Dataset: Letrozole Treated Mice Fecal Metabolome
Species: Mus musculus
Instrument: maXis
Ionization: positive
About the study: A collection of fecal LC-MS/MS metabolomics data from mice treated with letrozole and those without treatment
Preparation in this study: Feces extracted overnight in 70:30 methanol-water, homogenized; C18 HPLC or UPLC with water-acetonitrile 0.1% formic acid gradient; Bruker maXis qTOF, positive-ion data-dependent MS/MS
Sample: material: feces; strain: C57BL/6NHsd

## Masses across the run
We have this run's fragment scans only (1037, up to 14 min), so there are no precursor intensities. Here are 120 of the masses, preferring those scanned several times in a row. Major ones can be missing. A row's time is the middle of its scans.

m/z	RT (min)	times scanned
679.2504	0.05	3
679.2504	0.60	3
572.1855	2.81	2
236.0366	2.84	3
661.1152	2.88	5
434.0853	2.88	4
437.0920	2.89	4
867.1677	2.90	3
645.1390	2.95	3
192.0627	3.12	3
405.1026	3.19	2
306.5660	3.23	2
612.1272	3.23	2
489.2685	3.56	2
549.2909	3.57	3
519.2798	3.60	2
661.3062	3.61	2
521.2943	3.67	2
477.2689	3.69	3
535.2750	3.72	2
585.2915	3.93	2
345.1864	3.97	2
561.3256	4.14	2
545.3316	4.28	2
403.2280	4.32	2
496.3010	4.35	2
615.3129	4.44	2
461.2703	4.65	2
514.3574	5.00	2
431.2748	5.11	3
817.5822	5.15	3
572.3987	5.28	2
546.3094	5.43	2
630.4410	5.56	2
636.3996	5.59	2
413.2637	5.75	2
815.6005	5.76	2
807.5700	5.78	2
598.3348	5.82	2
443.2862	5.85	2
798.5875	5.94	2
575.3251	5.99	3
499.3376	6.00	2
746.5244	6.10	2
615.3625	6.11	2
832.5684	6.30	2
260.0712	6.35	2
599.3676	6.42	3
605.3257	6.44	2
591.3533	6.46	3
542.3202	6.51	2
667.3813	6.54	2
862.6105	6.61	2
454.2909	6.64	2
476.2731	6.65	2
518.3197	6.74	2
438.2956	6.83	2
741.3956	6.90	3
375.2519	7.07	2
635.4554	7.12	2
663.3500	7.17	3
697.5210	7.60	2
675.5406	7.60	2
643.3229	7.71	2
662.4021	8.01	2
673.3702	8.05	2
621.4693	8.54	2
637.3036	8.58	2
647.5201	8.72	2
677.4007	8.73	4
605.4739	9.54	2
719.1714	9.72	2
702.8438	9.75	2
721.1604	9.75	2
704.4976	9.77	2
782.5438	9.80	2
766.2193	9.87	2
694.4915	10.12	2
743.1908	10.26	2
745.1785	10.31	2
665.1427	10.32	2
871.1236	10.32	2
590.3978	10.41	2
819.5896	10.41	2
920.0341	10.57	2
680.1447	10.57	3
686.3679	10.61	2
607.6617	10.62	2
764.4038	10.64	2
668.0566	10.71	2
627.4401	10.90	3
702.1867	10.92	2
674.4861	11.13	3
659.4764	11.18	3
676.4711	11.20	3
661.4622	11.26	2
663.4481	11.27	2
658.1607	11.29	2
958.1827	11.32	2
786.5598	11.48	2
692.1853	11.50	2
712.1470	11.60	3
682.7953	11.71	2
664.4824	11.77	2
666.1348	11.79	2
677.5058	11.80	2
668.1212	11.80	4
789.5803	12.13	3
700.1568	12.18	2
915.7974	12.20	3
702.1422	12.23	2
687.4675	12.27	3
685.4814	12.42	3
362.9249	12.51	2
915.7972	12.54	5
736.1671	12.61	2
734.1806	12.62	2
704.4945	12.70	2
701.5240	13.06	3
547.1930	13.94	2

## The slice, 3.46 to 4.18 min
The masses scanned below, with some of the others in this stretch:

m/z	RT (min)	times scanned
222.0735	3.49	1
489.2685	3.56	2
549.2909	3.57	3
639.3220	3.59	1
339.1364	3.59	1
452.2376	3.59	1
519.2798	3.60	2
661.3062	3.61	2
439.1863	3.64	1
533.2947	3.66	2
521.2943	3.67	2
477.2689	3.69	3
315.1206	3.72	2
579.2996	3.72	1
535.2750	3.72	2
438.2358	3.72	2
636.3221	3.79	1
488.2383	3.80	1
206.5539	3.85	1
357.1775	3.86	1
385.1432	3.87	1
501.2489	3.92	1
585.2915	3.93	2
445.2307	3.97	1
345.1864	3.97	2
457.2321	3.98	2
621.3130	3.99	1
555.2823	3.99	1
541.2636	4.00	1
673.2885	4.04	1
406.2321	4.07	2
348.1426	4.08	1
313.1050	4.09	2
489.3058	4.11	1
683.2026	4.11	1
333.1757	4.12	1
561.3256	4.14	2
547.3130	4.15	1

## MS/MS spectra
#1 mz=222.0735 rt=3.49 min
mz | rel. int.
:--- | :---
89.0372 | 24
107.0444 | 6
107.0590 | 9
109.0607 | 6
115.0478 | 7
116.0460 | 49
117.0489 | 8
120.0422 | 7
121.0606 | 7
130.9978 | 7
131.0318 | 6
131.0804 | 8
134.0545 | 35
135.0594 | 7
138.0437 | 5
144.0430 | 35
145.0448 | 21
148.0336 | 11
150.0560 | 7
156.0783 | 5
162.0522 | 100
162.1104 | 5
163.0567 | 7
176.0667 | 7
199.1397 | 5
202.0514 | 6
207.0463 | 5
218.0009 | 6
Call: Ion formula probably C9H13NNaO4+. This scan alone may not settle the call.
Peak assignments:
m/z 89.0372 C7H5+
m/z 107.0444 C5H8NaO+
m/z 109.0607 C5H10NaO+
m/z 116.0460 C6H7NNa+
m/z 120.0422 C7H6NO+
m/z 121.0606 C6H10NaO+
m/z 131.0318 C5H7O4+ (C4H6NNa lost)
m/z 144.0430 C9H6NO+
m/z 145.0448 C4H10NaO4+ (C5H3N lost)
m/z 162.0522 C9H8NO2+
m/z 176.0667 C8H11NNaO2+ (CH2O2 lost)

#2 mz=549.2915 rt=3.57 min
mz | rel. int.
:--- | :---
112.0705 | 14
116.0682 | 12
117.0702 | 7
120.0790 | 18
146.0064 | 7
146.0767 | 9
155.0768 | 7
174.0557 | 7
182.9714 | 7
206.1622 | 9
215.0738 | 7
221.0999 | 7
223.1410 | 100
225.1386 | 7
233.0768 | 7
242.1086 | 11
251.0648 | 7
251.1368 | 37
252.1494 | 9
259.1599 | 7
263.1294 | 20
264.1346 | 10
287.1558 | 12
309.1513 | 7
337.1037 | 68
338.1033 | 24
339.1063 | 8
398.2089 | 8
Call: Ion formula probably C27H41N4O8+. This scan alone may not settle the call.
Peak assignments:
m/z 120.0790 C8H10N+
m/z 146.0064 C4H4NO5+
m/z 206.1622 C12H20N3+
m/z 223.1410 C12H19N2O2+
m/z 251.0648 C11H11N2O5+
m/z 251.1368 C13H19N2O3+
m/z 263.1294 C18H17NO+•
m/z 287.1558 C13H23N2O5+

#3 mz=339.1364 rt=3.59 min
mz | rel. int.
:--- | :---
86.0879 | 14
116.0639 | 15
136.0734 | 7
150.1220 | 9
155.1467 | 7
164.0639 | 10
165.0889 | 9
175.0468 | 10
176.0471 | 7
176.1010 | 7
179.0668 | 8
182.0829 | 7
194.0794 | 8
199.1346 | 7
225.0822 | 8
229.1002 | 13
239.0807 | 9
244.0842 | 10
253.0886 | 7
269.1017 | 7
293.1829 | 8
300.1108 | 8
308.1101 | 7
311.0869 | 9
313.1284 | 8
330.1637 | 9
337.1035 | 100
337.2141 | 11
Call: No formula scored well. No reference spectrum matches.

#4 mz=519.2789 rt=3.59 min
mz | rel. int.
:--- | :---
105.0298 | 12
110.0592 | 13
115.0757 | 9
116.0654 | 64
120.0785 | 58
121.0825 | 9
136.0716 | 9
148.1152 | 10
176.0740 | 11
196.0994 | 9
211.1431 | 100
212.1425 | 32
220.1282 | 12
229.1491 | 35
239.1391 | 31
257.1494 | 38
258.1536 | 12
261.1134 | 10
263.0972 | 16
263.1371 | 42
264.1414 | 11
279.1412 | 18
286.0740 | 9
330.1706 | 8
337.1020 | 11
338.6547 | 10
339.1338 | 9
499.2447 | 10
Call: C26H39N4O7+; most likely C26H38N4O7 as [M+H]+. No structure assigned. Class: Carboxylic acids and derivatives. This scan alone may not settle the call.
Peak assignments:
m/z 110.0592 C6H8NO+
m/z 120.0785 C8H10N+
m/z 211.1431 C11H19N2O2+
m/z 261.1134 C18H15NO+•
m/z 263.1371 C14H19N2O3+

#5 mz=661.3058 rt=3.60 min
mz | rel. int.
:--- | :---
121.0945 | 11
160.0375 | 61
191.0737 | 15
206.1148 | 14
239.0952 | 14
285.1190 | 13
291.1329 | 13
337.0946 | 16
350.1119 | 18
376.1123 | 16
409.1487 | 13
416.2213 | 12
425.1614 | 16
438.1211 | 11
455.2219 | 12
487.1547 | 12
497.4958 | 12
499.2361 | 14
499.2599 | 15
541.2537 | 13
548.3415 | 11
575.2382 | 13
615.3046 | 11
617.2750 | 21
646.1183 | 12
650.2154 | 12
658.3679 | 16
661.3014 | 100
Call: Ion formula probably C30H46N4NaO11+. Another ion of the same compound would help confirm this.
Peak assignments:
m/z 160.0375 C9H6NO2+
m/z 206.1148 C12H16NO2+
m/z 239.0952 C6H15N4O6+
m/z 409.1487 C12H26N4NaO10+
m/z 487.1547 C23H28NaO10+
m/z 661.3014 C30H46N4NaO11+ (precursor)

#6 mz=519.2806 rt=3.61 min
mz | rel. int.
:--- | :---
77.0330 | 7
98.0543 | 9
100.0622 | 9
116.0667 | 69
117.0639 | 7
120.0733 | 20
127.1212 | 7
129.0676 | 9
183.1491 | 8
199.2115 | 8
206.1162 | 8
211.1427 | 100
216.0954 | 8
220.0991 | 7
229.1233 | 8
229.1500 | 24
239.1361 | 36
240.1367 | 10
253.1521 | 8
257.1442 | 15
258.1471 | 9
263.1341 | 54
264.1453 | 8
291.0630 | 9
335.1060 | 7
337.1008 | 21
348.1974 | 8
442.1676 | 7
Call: C26H39N4O7+; most likely C26H38N4O7 as [M+H]+. No structure assigned. Class: Carboxylic acids and derivatives. This scan alone may not settle the call.
Peak assignments:
m/z 117.0639 C4H9N2O2+
m/z 127.1212 C7H15N2+
m/z 129.0676 C10H9+
m/z 206.1162 C12H16NO2+
m/z 211.1427 C11H19N2O2+
m/z 216.0954 C8H14N3O4+
m/z 239.1361 C12H19N2O3+
m/z 253.1521 C13H21N2O3+
m/z 257.1442 C7H21N4O6+
m/z 258.1471 C16H20NO2+
m/z 264.1453 C17H18N3+
m/z 337.1008 C15H17N2O7+
m/z 348.1974 C16H30NO7+

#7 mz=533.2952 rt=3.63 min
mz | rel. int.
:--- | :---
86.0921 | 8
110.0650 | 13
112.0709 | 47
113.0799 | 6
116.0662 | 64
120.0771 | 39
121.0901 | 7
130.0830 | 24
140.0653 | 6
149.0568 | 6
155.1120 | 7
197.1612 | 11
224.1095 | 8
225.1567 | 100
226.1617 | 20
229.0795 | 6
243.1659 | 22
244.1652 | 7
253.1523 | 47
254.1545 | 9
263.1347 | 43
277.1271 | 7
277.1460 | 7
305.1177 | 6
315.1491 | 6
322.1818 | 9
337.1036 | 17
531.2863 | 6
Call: Ion formula probably C27H41N4O7+.
Peak assignments:
m/z 113.0799 C4H9N4+
m/z 224.1095 C8H18NO6+
m/z 225.1567 C12H21N2O2+
m/z 229.0795 C9H13N2O5+
m/z 253.1523 C13H21N2O3+
m/z 263.1347 C14H19N2O3+
m/z 277.1271 C13H17N4O3+
m/z 277.1460 C10H21N4O5+
m/z 322.1818 C14H28NO7+
Chance of each structure for C27H40N4O7 [M+H]+:
CC(C)CC(NC(=O)C(CO)NC(=O)C(C)C)C(=O)NC(Cc1ccccc1)C(=O)N1CCCC1C(=O)O (in silico), p=11%
something else, p=89%

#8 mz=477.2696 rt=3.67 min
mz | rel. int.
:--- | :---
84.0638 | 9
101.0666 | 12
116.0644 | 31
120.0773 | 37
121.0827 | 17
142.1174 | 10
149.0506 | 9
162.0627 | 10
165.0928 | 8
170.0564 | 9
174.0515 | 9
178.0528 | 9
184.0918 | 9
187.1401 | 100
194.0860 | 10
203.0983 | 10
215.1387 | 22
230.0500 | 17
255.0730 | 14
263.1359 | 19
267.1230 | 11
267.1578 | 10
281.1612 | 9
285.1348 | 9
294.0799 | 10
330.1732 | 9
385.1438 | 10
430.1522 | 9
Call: Ion formula probably C24H37N4O6+.
Peak assignments:
m/z 184.0918 C4H14N3O5+
m/z 215.1387 C13H17N3+•
m/z 230.0500 C8H10N2O6+•
m/z 255.0730 C14H11N2O3+
m/z 263.1359 C14H19N2O3+
m/z 267.1230 C17H17NO2+•
m/z 281.1612 C18H21N2O+
Chance of each structure for C24H36N4O6 [M+H]+:
CC(C)CC(NC(=O)C(N)C(C)O)C(=O)NC(Cc1ccccc1)C(=O)N1CCCC1C(=O)O (in silico), p=6%
CCC(C)C(NC(=O)C(N)C(C)O)C(=O)NC(Cc1ccccc1)C(=O)N1CCCC1C(=O)O (in silico), p=4%
CNCCCCC(NC(=O)C(C)O)C(=O)NC(Cc1ccccc1)C(=O)N1CCCC1C(=O)O (in silico), p=3%
something else, p=87%

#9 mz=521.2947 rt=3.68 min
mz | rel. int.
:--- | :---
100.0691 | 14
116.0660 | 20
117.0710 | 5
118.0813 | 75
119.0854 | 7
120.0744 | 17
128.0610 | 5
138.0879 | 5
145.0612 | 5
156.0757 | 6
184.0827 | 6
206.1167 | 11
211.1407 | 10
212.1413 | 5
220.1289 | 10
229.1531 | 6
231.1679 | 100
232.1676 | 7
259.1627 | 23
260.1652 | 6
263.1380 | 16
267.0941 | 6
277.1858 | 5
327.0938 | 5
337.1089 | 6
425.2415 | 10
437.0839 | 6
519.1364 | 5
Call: Ion formula probably C26H41N4O7+.
Peak assignments:
m/z 120.0744 C3H10N3O2+
m/z 156.0757 C6H10N3O2+
m/z 206.1167 C12H16NO2+
m/z 211.1407 C11H19N2O2+
m/z 229.1531 C11H21N2O3+
m/z 231.1679 C11H23N2O3+
m/z 232.1676 C15H22NO+
m/z 259.1627 C12H23N2O4+
m/z 263.1380 C17H17N3+•
m/z 267.0941 C12H15N2O5+
m/z 337.1089 C14H17N4O6+
m/z 425.2415 C25H33N2O4+

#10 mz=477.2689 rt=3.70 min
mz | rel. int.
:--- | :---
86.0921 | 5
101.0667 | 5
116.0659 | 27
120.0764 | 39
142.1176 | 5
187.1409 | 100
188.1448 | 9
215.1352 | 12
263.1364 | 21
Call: Ion formula probably C24H37N4O6+. This scan alone may not settle the call.
Peak assignments:
m/z 187.1409 C9H19N2O2+
m/z 215.1352 C10H19N2O3+
m/z 263.1364 C14H19N2O3+

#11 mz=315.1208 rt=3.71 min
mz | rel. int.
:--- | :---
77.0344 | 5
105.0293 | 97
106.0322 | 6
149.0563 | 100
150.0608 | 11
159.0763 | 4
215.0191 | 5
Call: The ion is C18H19O5+. Some main peaks are unassigned, so the spectrum may be mixed.

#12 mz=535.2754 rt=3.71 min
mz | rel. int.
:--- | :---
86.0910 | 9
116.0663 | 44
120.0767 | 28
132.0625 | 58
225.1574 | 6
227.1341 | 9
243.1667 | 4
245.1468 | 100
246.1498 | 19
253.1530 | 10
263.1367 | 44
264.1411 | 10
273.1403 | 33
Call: C26H39N4O8+; most likely C26H38N4O8 as [M+H]+. No structure assigned. Class: Polypeptides.
Peak assignments:
m/z 225.1574 C12H21N2O2+
m/z 227.1341 C6H19N4O5+
m/z 243.1667 C12H23N2O3+
m/z 245.1468 C11H21N2O4+
m/z 253.1530 C13H21N2O3+
m/z 263.1367 C14H19N2O3+
m/z 273.1403 C12H21N2O5+

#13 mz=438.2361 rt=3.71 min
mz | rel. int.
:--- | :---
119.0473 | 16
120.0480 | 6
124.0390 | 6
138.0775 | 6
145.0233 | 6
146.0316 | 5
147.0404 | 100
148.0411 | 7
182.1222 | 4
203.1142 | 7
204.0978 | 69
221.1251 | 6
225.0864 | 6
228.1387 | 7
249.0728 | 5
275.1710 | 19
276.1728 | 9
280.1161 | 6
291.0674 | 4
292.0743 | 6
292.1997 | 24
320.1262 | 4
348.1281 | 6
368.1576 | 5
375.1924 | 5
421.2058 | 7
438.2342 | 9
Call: [M+H]+ of C25H31N3O4; best candidate, uncertain: Dicoumaroyl Spermidine, O=C(C=Cc1ccc(O)cc1)NCCCCNCCCNC(=O)C=Cc1ccc(O)cc1.
Peak assignments:
m/z 119.0473 C8H7O+
m/z 124.0390 C6H6NO2+
m/z 145.0233 C4H5N2O4+
m/z 147.0404 C7H5N3O+•
m/z 203.1142 C12H15N2O+
m/z 221.1251 C12H17N2O2+
m/z 275.1710 C16H23N2O2+
m/z 292.1997 C16H26N3O2+
m/z 320.1262 C20H18NO3+
m/z 368.1576 C20H22N3O4+ (C5H10 lost)
m/z 421.2058 C25H29N2O4+ (NH3 lost)
m/z 438.2342 C25H32N3O4+ (precursor)
Chance of each structure for C25H31N3O4 [M+H]+:
Dicoumaroyl Spermidine, O=C(C=Cc1ccc(O)cc1)NCCCCNCCCNC(=O)C=Cc1ccc(O)cc1, p=69%
O=C1CC(c2ccc(O)cc2)NCCCN(C(=O)C=Cc2ccc(O)cc2)CCCCN1, p=7%
something else, p=24%

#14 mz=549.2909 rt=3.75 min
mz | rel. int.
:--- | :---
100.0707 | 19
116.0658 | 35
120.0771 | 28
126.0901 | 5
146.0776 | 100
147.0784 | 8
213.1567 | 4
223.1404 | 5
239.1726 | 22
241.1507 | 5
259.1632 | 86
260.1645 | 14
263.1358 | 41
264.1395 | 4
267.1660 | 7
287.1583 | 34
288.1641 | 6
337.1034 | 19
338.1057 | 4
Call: Ion formula probably C27H41N4O8+.
Peak assignments:
m/z 126.0901 C7H12NO+
m/z 213.1567 C11H21N2O2+
m/z 223.1404 C12H19N2O2+
m/z 239.1726 C13H23N2O2+
m/z 241.1507 C12H21N2O3+
m/z 259.1632 C12H23N2O4+
m/z 263.1358 C14H19N2O3+
m/z 267.1660 C14H23N2O3+
m/z 287.1583 C13H23N2O5+

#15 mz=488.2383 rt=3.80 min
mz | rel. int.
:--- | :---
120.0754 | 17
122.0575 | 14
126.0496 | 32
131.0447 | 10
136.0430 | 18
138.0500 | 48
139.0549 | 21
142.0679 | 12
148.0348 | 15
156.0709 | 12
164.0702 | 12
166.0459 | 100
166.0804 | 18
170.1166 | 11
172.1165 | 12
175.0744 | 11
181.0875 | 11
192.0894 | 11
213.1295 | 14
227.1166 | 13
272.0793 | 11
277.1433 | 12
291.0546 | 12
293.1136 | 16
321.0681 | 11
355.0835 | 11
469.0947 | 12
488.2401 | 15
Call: Low-mass fragments fit 172.1165 C6H14N5O+, 170.1166 C9H16NO2+. No formula scored well. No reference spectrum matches.

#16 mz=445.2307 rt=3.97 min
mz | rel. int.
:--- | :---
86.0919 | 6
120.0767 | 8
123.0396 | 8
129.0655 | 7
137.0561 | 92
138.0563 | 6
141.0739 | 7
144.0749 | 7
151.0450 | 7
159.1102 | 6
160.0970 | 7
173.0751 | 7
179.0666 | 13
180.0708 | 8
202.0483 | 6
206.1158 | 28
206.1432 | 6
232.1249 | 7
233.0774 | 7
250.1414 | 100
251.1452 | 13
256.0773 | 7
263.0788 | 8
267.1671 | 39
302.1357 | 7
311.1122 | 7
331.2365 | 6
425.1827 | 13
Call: Ion formula probably C24H33N2O6+.
Peak assignments:
m/z 123.0396 C2H7N2O4+
m/z 129.0655 C5H9N2O2+
m/z 159.1102 C7H15N2O2+
m/z 202.0483 C11H8NO3+
m/z 206.1158 C12H16NO2+
m/z 233.0774 C13H13O4+
m/z 250.1414 C14H20NO3+
m/z 256.0773 C11H14NO6+
m/z 267.1671 C14H23N2O3+
m/z 302.1357 C17H20NO4+
m/z 331.2365 C20H31N2O2+
Chance of each structure for C24H32N2O6 [M+H]+:
JBIR-94, COc1cc(CCC(=O)NCCCCNC(=O)CCc2ccc(O)c(OC)c2)ccc1O, p=39%
something else, p=61%

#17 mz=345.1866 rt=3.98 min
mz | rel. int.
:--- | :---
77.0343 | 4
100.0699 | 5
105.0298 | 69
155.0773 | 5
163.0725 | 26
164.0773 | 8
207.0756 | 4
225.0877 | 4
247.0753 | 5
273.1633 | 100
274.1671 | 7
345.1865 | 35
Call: C15H30NaO7+; most likely C15H30O7 as [M+Na]+. No structure assigned. This scan alone may not settle the call.
Peak assignments:
m/z 163.0725 C10H11O2+
m/z 247.0753 C8H16NaO7+ (C7H14 lost)
m/z 273.1633 C12H26NaO5+ (C3H4O2 lost)
m/z 345.1865 C15H30NaO7+ (precursor)
Chance of each structure for C15H30O7 [M+Na]+:
CCCCOCCOCCOCCOCCOCCC(=O)O, p=21%
CC(O)COC(C)COC(C)COC(C)COCCC(=O)O, p=6%
CC(O)COC(C)COC(C)COC(C)COC(C)C(=O)O (in silico), p=5%
something else, p=68%

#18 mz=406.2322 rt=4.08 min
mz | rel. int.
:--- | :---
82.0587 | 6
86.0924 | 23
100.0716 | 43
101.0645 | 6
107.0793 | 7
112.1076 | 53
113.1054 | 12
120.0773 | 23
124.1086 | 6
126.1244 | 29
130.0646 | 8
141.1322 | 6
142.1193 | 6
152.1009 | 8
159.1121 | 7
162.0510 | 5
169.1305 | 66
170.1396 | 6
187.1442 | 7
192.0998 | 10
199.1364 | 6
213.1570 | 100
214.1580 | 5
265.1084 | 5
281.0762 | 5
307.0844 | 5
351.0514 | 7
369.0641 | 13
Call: Low-mass fragments fit 130.0646 C9H8N+, 113.1054 C6H13N2+, 107.0793 C3H11N2O2+. No formula scored well. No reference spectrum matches.

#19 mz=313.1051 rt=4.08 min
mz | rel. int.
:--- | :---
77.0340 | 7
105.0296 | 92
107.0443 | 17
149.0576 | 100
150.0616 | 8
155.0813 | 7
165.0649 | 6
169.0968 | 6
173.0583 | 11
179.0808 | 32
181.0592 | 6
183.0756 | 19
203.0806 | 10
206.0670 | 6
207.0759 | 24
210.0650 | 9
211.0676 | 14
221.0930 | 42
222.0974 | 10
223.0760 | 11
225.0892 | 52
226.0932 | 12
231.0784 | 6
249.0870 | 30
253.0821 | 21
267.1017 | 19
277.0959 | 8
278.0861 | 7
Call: Mass differences fit C2H4O2 to 253.0821, CH2O2 + H2O to 249.0870. No formula scored well. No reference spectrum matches.

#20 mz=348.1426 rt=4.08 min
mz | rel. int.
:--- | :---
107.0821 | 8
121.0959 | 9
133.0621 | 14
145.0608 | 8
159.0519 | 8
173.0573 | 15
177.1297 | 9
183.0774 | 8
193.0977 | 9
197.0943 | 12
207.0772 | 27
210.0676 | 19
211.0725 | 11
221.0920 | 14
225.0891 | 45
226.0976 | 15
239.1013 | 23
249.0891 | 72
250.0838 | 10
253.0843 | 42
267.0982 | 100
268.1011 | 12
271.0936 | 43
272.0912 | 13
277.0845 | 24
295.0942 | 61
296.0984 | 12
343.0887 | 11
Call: C18H22NO6+; most likely C18H18O6 as [M+NH4]+. No structure assigned.
Peak assignments:
m/z 173.0573 C11H9O2+
m/z 183.0774 C13H11O+
m/z 193.0977 C15H13+
m/z 197.0943 C14H13O+
m/z 207.0772 C15H11O+
m/z 211.0725 C14H11O2+
m/z 225.0891 C15H13O2+
m/z 226.0976 C15H14O2+•
m/z 249.0891 C17H13O2+
m/z 250.0838 C16H12NO2+
m/z 253.0843 C16H13O3+
m/z 267.0982 C17H15O3+
m/z 271.0936 C16H15O4+ (C2H7NO2 lost)
m/z 277.0845 C18H13O3+
m/z 295.0942 C18H15O4+ (2 H2O + NH3 lost)

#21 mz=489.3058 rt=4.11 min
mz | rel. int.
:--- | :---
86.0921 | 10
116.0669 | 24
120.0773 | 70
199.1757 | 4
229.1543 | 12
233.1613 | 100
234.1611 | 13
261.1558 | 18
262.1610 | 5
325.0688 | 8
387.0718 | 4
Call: C26H41N4O5+; most likely C26H40N4O5 as [M+H]+. No structure assigned.
Peak assignments:
m/z 229.1543 C14H19N3+•
m/z 233.1613 C14H21N2O+
m/z 261.1558 C15H21N2O2+

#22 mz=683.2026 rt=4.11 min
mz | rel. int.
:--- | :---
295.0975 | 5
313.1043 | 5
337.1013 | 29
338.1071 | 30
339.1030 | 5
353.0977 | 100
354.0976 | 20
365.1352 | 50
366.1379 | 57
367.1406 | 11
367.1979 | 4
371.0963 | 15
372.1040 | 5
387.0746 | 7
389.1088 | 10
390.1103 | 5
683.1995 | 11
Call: Comes out with scan 20, and the two masses fit one molecule, C18H18O6, as [M+NH4]+ there and [2M+Na]+ here. That would make the ion C36H36NaO12+.
Peak assignments:
m/z 313.1043 C18H17O5+
m/z 365.1352 C22H21O5+
m/z 367.1979 C25H28NaO+
m/z 389.1088 C25H18NaO3+
m/z 683.1995 C36H36NaO12+ (precursor)

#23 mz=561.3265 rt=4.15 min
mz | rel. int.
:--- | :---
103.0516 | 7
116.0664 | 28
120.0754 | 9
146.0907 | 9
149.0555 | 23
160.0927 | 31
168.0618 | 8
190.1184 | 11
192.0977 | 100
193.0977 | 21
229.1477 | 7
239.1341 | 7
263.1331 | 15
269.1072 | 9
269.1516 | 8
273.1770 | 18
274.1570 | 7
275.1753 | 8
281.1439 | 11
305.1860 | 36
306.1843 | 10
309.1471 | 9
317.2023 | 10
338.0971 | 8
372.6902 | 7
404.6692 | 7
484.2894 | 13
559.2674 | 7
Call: C29H45N4O7+; most likely C29H44N4O7 as [M+H]+. No structure assigned. This scan alone may not settle the call.
Peak assignments:
m/z 120.0754 C3H10N3O2+
m/z 146.0907 C5H12N3O2+
m/z 193.0977 C15H13+
m/z 263.1331 C9H19N4O5+
m/z 269.1072 C7H17N4O7+
m/z 269.1516 C18H21O2+
m/z 273.1770 C13H25N2O4+
m/z 274.1570 C20H20N+
m/z 275.1753 C21H23+
m/z 305.1860 C22H25O+
m/z 309.1471 C20H21O3+
m/z 317.2023 C15H29N2O5+
m/z 484.2894 C28H40N2O5+•

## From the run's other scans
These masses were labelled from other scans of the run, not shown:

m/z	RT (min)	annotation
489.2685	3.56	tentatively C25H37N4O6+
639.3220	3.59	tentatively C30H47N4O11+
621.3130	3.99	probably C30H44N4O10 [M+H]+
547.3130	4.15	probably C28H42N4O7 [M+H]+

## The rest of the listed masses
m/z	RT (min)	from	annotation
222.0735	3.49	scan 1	tentatively C9H13NNaO4+
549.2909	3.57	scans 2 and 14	tentatively C27H41N4O8+
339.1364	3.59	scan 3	unknown
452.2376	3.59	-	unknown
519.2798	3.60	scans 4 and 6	probably C26H38N4O7 [M+H]+
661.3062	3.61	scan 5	tentatively C30H46N4NaO11+
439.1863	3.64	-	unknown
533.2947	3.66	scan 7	tentatively C27H41N4O7+
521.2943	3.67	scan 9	tentatively C26H41N4O7+
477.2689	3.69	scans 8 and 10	tentatively C24H37N4O6+
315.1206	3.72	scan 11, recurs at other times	probably C18H19O5+ (the spectrum may be mixed) (perhaps background, or a peak's tail)
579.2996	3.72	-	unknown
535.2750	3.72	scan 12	probably C26H38N4O8 [M+H]+
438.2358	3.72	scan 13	tentatively Dicoumaroyl Spermidine, C25H31N3O4 [M+H]+
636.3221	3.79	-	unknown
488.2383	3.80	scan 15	unknown
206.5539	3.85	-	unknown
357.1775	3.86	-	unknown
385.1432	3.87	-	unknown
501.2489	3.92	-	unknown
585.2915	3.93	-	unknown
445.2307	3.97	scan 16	tentatively C24H33N2O6+
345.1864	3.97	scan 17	probably C15H30O7 [M+Na]+
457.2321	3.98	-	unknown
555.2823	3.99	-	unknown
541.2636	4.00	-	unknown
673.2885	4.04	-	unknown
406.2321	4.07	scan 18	unknown
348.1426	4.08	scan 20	probably C18H18O6 [M+NH4]+
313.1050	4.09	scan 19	unknown
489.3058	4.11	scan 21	probably C26H40N4O5 [M+H]+
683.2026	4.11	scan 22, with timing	probably [2M+Na]+ of the molecule that gives 348.1426 (C18H18O6)
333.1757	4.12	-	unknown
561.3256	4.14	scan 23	probably C29H44N4O7 [M+H]+

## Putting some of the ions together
- At 4.08 min, 2 masses probably come from one molecule, C18H18O6: 348.1426 [M+NH4]+ and 683.2026 [2M+Na]+.